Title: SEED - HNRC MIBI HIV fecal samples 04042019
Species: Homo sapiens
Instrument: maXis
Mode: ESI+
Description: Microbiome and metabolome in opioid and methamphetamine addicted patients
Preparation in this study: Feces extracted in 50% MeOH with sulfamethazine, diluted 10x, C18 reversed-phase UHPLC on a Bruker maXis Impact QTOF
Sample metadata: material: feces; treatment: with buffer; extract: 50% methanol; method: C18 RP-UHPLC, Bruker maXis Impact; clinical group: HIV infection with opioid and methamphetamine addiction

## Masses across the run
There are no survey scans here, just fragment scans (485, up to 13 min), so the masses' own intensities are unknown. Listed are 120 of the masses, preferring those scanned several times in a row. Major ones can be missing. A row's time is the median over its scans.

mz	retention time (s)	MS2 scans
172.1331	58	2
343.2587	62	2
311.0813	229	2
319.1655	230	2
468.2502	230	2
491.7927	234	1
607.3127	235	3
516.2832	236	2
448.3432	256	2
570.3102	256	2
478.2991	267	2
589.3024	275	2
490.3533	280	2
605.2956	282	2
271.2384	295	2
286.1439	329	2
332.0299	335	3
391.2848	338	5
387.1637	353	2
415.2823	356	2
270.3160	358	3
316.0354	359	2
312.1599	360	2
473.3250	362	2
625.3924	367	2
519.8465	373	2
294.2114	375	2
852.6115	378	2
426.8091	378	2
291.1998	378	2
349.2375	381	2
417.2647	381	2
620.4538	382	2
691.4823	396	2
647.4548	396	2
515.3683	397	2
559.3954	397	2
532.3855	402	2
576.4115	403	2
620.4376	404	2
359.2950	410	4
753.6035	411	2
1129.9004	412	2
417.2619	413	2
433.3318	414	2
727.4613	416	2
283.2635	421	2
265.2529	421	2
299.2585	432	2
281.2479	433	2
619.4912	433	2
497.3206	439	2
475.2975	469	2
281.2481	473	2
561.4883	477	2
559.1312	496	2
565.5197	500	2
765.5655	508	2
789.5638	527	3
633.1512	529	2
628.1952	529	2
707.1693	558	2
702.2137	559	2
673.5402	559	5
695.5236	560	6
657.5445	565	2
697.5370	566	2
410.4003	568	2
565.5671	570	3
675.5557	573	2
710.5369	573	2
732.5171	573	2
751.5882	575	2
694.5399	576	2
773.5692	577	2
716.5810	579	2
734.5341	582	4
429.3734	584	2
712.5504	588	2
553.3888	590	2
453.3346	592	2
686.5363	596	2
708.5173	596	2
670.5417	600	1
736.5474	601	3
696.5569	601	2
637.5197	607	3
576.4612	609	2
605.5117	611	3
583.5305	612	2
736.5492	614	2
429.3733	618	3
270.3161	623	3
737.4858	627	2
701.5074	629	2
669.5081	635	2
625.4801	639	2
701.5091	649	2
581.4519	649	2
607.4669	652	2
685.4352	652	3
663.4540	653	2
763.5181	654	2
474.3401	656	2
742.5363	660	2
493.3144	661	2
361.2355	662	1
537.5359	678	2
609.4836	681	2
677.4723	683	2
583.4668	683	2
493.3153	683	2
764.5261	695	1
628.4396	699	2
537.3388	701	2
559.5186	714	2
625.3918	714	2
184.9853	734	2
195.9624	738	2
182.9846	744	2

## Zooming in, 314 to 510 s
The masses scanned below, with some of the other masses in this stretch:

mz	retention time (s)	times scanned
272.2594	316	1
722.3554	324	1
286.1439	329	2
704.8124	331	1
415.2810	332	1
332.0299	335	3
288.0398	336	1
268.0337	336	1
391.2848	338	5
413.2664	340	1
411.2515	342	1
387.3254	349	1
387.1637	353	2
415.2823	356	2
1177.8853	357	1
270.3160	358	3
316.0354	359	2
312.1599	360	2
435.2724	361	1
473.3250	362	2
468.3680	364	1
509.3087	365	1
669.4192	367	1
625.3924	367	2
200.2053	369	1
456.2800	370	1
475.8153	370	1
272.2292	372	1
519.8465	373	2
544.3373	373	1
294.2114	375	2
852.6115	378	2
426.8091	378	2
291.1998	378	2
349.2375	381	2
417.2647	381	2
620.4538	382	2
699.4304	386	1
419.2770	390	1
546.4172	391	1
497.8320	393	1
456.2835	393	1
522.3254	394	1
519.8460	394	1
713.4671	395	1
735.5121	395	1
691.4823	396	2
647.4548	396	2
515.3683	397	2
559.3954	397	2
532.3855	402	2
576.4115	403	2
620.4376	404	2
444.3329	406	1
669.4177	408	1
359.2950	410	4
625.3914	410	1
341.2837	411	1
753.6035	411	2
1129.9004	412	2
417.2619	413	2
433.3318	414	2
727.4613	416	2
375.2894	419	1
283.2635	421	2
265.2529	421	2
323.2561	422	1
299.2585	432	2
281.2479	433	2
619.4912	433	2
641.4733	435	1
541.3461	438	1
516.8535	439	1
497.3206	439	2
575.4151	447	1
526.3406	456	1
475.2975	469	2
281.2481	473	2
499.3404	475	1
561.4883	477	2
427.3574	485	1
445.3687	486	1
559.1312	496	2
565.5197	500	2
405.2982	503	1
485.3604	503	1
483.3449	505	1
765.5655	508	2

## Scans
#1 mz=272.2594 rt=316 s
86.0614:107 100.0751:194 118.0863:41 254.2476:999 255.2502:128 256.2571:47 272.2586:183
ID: Likely formula C16H33NO2 ([M+H]+, ion C16H34NO2+).
Candidates for C16H33NO2 [M+H]+, with the chance of each: 11% CCCCCCCCCCCCN1CCOC(O)C1 (in silico) | 89% something else
Annotated peaks: 100.0751: C5H10NO+ | 118.0863: C5H12NO2+ | 254.2476: C16H32NO+ (H2O lost) | 272.2586: C16H34NO2+ (precursor)

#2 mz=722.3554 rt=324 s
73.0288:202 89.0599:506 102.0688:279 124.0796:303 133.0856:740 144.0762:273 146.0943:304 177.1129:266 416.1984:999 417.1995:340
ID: Small ions: 144.0762 C5H10N3O2+, 133.0856 C6H13O3+, 89.0599 C4H9O2+, 73.0288 C3H5O2+.

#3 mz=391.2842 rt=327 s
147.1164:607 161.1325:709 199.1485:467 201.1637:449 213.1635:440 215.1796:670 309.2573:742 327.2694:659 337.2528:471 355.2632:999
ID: Level 2: 12-Ketolithocholic acid | C24H38O4 | [M+H]+ | CC(CCC(=O)O)C1CCC2C3CCC4CC(O)CCC4(C)C3CC(=O)C12C. (Lipids and lipid-like molecules > Steroids and steroid derivatives).
Annotated peaks: 147.1164: C11H15+ | 161.1325: C12H17+ | 199.1485: C15H19+ | 201.1637: C15H21+ | 213.1635: C16H21+ | 215.1796: C16H23+ | 309.2573: C23H33+ | 337.2528: C24H33O+ (3 H2O lost) | 355.2632: C24H35O2+ (2 H2O lost)

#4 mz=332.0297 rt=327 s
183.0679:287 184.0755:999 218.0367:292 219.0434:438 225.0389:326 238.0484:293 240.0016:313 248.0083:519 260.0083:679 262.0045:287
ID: Formula candidates: C14H10ClF3NO3+ 0.48.

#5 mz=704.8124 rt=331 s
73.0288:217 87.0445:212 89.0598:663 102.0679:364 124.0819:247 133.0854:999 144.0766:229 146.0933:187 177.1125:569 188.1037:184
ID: Small ions: 144.0766 C5H10N3O2+, 89.0598 C4H9O2+, 87.0445 C4H7O2+, 73.0288 C3H5O2+.

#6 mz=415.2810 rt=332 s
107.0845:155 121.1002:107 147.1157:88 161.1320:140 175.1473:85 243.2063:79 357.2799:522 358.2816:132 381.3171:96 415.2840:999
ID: [M+Na]+ of C24H40O4; a weak lead is ChenoDeoxyCholic acid, CC(CCC(=O)O)C1CCC2C3C(O)CC4CC(O)CCC4(C)C3CCC12C or something close to it. Class: Steroids and steroid derivatives.
Annotated peaks: 107.0845: C8H11+ | 121.1002: C9H13+ | 161.1320: C12H17+ | 175.1473: C13H19+ | 357.2799: C24H37O2+ | 415.2840: C24H40NaO4+ (precursor)

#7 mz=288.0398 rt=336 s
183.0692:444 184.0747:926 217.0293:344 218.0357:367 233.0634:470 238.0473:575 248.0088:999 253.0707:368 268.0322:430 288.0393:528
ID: Precursor loses HF to 268.0322.

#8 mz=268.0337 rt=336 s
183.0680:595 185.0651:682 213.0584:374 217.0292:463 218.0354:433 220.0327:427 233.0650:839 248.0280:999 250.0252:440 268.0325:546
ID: Best ion formula, uncertain: C13H9ClF2NO+.
Annotated peaks: 183.0680: C12H9NO+• | 217.0292: C12H8ClNO+• | 233.0650: C13H9F2NO+• | 248.0280: C13H8ClFNO+ (HF lost) | 268.0325: C13H9ClF2NO+ (precursor)

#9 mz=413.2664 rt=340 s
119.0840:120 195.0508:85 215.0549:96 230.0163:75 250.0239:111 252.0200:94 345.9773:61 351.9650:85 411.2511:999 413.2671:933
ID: This mass peaks at the same time as that of scan 3, and the two masses fit one molecule, C24H38O4, as [M+H]+ there and [M+Na]+ here. The ion is then C24H38NaO4+.

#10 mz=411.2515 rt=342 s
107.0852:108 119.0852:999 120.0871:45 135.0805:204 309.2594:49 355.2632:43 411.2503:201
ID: Best ion formula, uncertain: C24H36NaO4+. This scan alone may not settle the call.
Annotated peaks: 107.0852: C8H11+ | 119.0852: C9H11+ | 135.0805: C9H11O+ | 411.2503: C24H36NaO4+ (precursor)

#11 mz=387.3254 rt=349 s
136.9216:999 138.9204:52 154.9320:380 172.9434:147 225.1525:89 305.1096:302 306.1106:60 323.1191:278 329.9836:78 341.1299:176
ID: Best ion formula, uncertain: C26H43O2+. This scan alone may not settle the call. Much of the strong signal is not assigned to this ion.

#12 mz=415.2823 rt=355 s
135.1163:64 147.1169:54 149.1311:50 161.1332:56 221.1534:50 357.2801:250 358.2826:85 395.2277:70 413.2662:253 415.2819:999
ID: Composition C24H40NaO4+; not identified further.

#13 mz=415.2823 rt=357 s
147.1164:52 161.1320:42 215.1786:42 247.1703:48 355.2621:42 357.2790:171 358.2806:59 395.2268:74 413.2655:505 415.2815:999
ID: Composition C24H40NaO4+; not identified further.

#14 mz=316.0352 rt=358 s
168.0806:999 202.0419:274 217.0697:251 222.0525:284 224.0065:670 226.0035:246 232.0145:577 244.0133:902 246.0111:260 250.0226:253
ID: Efavirenz, C14H9ClF3NO2, [M+H]+, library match (level 2). SMILES O=C1Nc2ccc(Cl)cc2C(C#CC2CC2)(C(F)(F)F)O1. (Organoheterocyclic compounds > Benzoxazines).
Annotated peaks: 168.0806: C12H10N+ | 217.0697: C13H9F2N+• | 222.0525: C12H7F3N+ (C2H3ClO2 lost) | 224.0065: C11H5ClF2N+ (C3H5FO2 lost) | 244.0133: C11H6ClF3N+ (C3H4O2 lost) | 246.0111: C13H6ClFNO+ | 250.0226: C13H7ClF2N+ (CH3FO2 lost)

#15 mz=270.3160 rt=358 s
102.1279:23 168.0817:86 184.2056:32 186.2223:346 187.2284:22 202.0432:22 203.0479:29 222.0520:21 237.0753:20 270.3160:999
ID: Composition C18H40N+; not identified further. Class: Organonitrogen compounds. This scan alone may not settle the call.
Annotated peaks: 102.1279: C6H16N+ | 184.2056: C12H26N+ (C6H14 lost) | 186.2223: C12H28N+ (C6H12 lost) | 270.3160: C18H40N+ (precursor)

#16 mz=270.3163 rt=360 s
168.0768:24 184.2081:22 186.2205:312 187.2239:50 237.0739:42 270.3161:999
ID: Composition C18H40N+; not identified further. Class: Organonitrogen compounds. This scan alone may not settle the call.
Annotated peaks: 186.2205: C12H28N+ (C6H12 lost) | 270.3161: C18H40N+ (precursor)

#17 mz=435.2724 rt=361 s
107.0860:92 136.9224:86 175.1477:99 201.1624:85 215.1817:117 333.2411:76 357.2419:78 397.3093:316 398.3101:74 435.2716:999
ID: Small ions: 107.0860 C8H11+.

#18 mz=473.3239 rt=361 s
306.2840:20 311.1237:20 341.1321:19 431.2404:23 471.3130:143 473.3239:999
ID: Best ion formula, uncertain: C27H46NaO5+. This scan alone may not settle the call.

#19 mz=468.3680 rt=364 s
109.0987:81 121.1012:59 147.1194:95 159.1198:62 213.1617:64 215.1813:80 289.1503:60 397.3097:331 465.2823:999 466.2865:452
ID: Composition C27H50NO5+; not identified further. This scan alone may not settle the call. Much of the strong signal is not assigned to this ion.

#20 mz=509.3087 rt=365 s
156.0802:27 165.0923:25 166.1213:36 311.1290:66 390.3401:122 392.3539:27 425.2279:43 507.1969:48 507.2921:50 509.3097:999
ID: Best ion formula, uncertain: C26H46NaO8+. This ion alone may not settle the call.

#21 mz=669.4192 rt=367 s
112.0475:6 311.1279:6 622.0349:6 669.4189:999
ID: Best ion formula, uncertain: C34H62NaO11+. This ion alone may not settle the call.

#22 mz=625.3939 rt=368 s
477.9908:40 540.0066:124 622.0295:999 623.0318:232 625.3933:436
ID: Best ion formula, uncertain: C34H57O10+. This spectrum alone may not be enough to confirm it. Much of the strong signal is not assigned to this ion.

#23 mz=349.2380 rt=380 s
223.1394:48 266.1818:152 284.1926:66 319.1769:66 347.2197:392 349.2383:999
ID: Best ion formula, uncertain: C21H33O4+. This scan alone may not settle the call.

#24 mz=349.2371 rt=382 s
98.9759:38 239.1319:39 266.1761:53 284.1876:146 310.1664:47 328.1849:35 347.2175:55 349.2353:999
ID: Best ion formula, uncertain: C21H33O4+. This scan alone may not settle the call.

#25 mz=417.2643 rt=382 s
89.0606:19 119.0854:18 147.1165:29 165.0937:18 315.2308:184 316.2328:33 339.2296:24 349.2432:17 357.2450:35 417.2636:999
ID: Small ions: 147.1165 C11H15+, 119.0854 C9H11+.

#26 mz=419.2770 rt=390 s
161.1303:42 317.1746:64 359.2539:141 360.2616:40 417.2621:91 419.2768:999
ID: Composition C23H40NaO5+; not identified further.

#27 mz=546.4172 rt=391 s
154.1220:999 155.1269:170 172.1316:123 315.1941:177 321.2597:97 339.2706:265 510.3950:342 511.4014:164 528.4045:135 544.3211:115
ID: Precursor loses H2O to 528.4045, 2 H2O to 510.3950. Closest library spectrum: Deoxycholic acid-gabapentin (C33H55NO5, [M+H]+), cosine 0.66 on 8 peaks; too weak to name it.

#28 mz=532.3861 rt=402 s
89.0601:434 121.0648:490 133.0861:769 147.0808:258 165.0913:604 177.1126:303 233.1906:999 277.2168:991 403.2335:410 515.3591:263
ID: [M+NH4]+ of C28H50O8, probably CC(C)(C)CC(C)(C)c1ccc(OCCOCCOCCOCCOCCOCCOCCO)cc1. Class: Benzene and substituted derivatives.
Candidates for C28H50O8 [M+NH4]+, with the chance of each: 76% CC(C)(C)CC(C)(C)c1ccc(OCCOCCOCCOCCOCCOCCOCCO)cc1 | 24% something else
Annotated peaks: 121.0648: C8H9O+ | 147.0808: C10H11O+ | 165.0913: C10H13O2+ | 233.1906: C16H25O+ (*CCOc1ccc(C(C)(C)CC(C)(C)C)cc1) | 277.2168: C18H29O2+ (*CCOCCOc1ccc(C(C)(C)CC(C)(C)C)cc1) | 403.2335: C20H35O8+ (*c1ccc(OCCOCCOCCOCCOCCOCCOCCO)cc1) | 515.3591: C28H51O8+ (NH3 lost)

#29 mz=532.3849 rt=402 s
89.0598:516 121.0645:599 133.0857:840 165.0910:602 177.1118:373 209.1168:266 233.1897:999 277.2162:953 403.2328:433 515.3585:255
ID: [M+NH4]+ of C28H50O8, probably CC(C)(C)CC(C)(C)c1ccc(OCCOCCOCCOCCOCCOCCOCCO)cc1. Class: Benzene and substituted derivatives.
Candidates for C28H50O8 [M+NH4]+, with the chance of each: 76% CC(C)(C)CC(C)(C)c1ccc(OCCOCCOCCOCCOCCOCCOCCO)cc1 | 24% something else
Annotated peaks: 121.0645: C8H9O+ | 165.0910: C10H13O2+ | 209.1168: C12H17O3+ | 233.1897: C16H25O+ (*CCOc1ccc(C(C)(C)CC(C)(C)C)cc1) | 277.2162: C18H29O2+ (*CCOCCOc1ccc(C(C)(C)CC(C)(C)C)cc1) | 403.2328: C20H35O8+ (*c1ccc(OCCOCCOCCOCCOCCOCCOCCO)cc1) | 515.3585: C28H51O8+ (NH3 lost)

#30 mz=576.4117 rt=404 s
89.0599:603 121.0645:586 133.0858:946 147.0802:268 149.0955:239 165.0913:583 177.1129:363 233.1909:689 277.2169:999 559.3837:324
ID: Tentatively Anapoe-X-114, CC(C)(C)CC(C)(C)c1ccc(OCCOCCOCCOCCOCCOCCOCCOCCO)cc1 (C30H54O9, [M+NH4]+).
Candidates for C30H54O9 [M+NH4]+, with the chance of each: 51% Anapoe-X-114, CC(C)(C)CC(C)(C)c1ccc(OCCOCCOCCOCCOCCOCCOCCOCCO)cc1 | 11% CCCCCCCCc1ccc(OCCOCCOCCOCCOCCOCCOCCOCCO)cc1 | 38% something else
Annotated peaks: 89.0599: C4H9O2+ | 121.0645: C8H9O+ | 133.0858: C6H13O3+ | 147.0802: C10H11O+ | 149.0955: C10H13O+ | 165.0913: C10H13O2+ | 177.1129: C8H17O4+ | 277.2169: C18H29O2+ | 559.3837: C30H55O9+ (NH3 lost)

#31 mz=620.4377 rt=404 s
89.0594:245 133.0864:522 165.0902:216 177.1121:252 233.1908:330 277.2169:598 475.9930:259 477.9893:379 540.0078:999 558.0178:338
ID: Composition C32H62NO10+; not identified further. Class: Benzene and substituted derivatives.
Annotated peaks: 89.0594: C4H9O2+ | 133.0864: C6H13O3+ | 165.0902: C10H13O2+ | 177.1121: C8H17O4+ | 233.1908: C16H25O+ | 277.2169: C18H29O2+

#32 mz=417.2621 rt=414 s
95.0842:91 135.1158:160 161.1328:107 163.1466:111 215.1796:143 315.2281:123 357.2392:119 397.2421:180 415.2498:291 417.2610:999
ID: Precursor loses C2H4O2 to 357.2392. Small ions: 161.1328 C12H17+.

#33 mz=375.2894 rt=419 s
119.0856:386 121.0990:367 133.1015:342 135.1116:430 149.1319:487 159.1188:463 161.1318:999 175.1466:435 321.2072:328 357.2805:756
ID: Composition C24H39O3+; not identified further.

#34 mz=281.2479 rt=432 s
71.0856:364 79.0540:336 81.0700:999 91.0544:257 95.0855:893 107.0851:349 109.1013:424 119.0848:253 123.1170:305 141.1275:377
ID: Composition C18H33O2+; not identified further. Class: Fatty Acyls.
Annotated peaks: 71.0856: C5H11+ | 79.0540: C6H7+ | 81.0700: C6H9+ | 91.0544: C7H7+ | 95.0855: C7H11+ | 107.0851: C8H11+ | 109.1013: C8H13+ | 119.0848: C9H11+ | 123.1170: C9H15+ | 141.1275: C9H17O+

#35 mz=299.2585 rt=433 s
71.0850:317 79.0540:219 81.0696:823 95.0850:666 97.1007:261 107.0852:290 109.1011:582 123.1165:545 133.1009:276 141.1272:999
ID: Tentatively 10-Oxooctadecanoic acid, CCCCCCCCC(=O)CCCCCCCCC(=O)O (C18H34O3, [M+H]+). Class: Fatty Acyls.
Candidates for C18H34O3 [M+H]+, with the chance of each: 65% 10-Oxooctadecanoic acid, CCCCCCCCC(=O)CCCCCCCCC(=O)O | 35% something else
Annotated peaks: 71.0850: C5H11+ | 79.0540: C6H7+ | 81.0696: C6H9+ | 95.0850: C7H11+ | 97.1007: C7H13+ | 107.0852: C8H11+ | 109.1011: C8H13+ | 123.1165: C9H15+ | 133.1009: C10H13+ | 141.1272: C9H17O+

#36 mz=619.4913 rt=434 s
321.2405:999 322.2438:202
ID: Comes out with scan 35, and the two masses fit one molecule, C18H34O3, as [M+H]+ there and [2M+Na]+ here. That would make the ion C36H68NaO6+.
Annotated peaks: 321.2405: C18H34NaO3+

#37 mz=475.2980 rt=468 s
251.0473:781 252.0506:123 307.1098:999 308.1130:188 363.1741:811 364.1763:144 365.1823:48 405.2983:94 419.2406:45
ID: Likely formula C28H43O4P ([M+H]+, ion C28H44O4P+). Class: Organic phosphoric acids and derivatives.
Annotated peaks: 251.0473: C12H12O4P+ | 307.1098: C16H20O4P+

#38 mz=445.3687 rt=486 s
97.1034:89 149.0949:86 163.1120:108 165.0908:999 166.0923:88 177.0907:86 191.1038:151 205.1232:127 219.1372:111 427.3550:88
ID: Composition C29H49O3+; not identified further. Class: Prenol lipids.
Candidates for C29H48O3 [M+H]+, with the chance of each: 9% Cc1c(C)c2c(c(C)c1O)CC(=O)C(C)(CCCC(C)CCCC(C)CCCC(C)C)O2 | 7% Cc1c(C)c2c(c(C)c1O)CCC(C)(CCCC(C)CCCC(C)CCCC1(C)CO1)O2 (in silico) | 3% Cc1c(C)c2c(c(C)c1O)CCC(C)(CCCC(C)CCCC(C)CCC1OC1(C)C)O2 (in silico) | 81% something else
Annotated peaks: 163.1120: C11H15O+ | 165.0908: C10H13O2+ | 177.0907: C11H13O2+ | 219.1372: C14H19O2+

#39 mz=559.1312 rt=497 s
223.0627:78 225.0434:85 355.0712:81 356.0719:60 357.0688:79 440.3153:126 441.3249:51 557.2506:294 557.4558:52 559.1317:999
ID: Likely siloxane background ion. This scan alone may not settle the call.

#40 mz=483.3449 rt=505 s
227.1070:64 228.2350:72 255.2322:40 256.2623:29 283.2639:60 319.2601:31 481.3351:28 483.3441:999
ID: Best ion formula, uncertain: C29H48NaO4+. This ion alone may not settle the call.
Annotated peaks: 227.1070: C15H15O2+ | 255.2322: C16H31O2+ | 283.2639: C18H35O2+ | 319.2601: C19H36NaO2+ | 483.3441: C29H48NaO4+ (precursor)

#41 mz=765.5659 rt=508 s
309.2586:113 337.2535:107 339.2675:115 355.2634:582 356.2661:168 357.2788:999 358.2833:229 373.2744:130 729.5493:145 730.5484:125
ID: Best ion formula, uncertain: C48H77O7+.
Candidates for C48H76O7 [M+H]+, with the chance of each: 28% CC(CCC(=O)OC1CCC2(C)C(CCC3C2CC(O)C2(C)C(C(C)CCC(=O)O)CCC32)C1)C1CCC2C3CCC4CC(O)CCC4(C)C3CC(=O)C12C | 72% something else
Annotated peaks: 309.2586: C23H33+ | 337.2535: C24H33O+ | 339.2675: C24H35O+ | 355.2634: C24H35O2+ | 357.2788: C24H37O2+ | 373.2744: C24H37O3+

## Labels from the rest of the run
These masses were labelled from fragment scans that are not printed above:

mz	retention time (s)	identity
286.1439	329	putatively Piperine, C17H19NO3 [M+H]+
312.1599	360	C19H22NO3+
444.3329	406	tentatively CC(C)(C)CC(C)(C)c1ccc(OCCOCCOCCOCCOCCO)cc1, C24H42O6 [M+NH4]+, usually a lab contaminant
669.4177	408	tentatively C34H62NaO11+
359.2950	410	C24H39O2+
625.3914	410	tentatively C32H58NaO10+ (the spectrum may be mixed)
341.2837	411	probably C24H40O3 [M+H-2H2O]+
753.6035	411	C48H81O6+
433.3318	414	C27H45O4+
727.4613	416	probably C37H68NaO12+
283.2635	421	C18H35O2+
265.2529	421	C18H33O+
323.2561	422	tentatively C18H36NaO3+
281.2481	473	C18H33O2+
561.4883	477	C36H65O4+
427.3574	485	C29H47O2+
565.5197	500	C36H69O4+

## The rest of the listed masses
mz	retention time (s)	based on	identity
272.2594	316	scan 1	probably C16H33NO2 [M+H]+
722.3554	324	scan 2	not assigned
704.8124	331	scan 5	not assigned
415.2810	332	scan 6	tentatively ChenoDeoxyCholic acid or an isomer, C24H40O4 [M+Na]+
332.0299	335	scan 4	not assigned
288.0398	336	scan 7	not assigned
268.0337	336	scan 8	tentatively C13H9ClF2NO+
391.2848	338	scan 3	putatively 12-Ketolithocholic acid, C24H38O4 [M+H]+
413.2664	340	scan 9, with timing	probably [M+Na]+ of the molecule that gives 391.2848 (putatively 12-Ketolithocholic acid)
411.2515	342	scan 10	tentatively C24H36NaO4+
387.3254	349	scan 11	tentatively C26H43O2+ (the spectrum may be mixed)
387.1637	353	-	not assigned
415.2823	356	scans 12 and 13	probably C24H40NaO4+
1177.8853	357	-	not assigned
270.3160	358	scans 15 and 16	probably C18H40N+
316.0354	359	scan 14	putatively Efavirenz, C14H9ClF3NO2 [M+H]+
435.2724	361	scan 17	not assigned
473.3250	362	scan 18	tentatively C27H46NaO5+
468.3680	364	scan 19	probably C27H50NO5+ (the spectrum may be mixed)
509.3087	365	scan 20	tentatively C26H46NaO8+
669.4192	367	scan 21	tentatively C34H62NaO11+
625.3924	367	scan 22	tentatively C34H57O10+ (the spectrum may be mixed)
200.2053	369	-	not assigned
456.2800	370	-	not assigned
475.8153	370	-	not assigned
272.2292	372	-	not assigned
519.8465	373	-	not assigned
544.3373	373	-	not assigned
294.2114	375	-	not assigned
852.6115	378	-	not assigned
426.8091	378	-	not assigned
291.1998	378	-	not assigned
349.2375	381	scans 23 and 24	tentatively C21H33O4+
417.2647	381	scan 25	not assigned
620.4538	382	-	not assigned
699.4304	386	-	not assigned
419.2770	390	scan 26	probably C23H40NaO5+
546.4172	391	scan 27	not assigned
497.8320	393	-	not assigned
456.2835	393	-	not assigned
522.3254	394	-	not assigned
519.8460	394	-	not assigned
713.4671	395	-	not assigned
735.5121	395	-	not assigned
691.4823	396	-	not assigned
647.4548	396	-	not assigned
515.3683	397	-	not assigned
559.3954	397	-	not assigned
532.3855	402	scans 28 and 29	likely CC(C)(C)CC(C)(C)c1ccc(OCCOCCOCCOCCOCCOCCOCCO)cc1, C28H50O8 [M+NH4]+, usually a lab contaminant
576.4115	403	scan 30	tentatively Anapoe-X-114, C30H54O9 [M+NH4]+, usually a lab contaminant
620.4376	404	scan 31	C32H62NO10+
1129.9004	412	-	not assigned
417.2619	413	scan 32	not assigned
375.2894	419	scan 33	probably C24H39O3+
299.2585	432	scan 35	tentatively 10-Oxooctadecanoic acid, C18H34O3 [M+H]+
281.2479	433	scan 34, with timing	probably [M+H-H2O]+ of the molecule that gives 299.2585 (tentatively 10-Oxooctadecanoic acid)
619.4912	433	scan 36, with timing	probably [2M+Na]+ of the molecule that gives 299.2585 (tentatively 10-Oxooctadecanoic acid)
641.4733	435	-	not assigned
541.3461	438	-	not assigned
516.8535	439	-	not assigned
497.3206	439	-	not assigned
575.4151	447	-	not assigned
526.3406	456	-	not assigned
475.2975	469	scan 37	probably C28H43O4P [M+H]+
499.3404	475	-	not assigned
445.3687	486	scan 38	C29H49O3+
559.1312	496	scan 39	probably a siloxane background ion
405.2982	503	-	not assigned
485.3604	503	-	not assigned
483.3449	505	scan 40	tentatively C29H48NaO4+
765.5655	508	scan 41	tentatively C48H77O7+

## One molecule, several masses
- At 338 s, 2 masses probably come from one molecule, putatively 12-Ketolithocholic acid (C24H38O4): 391.2848 [M+H]+ and 413.2664 [M+Na]+.
- At 432 s, 3 masses probably come from one molecule, tentatively 10-Oxooctadecanoic acid (C18H34O3): 299.2585 [M+H]+, 281.2479 [M+H-H2O]+ and 619.4912 [2M+Na]+.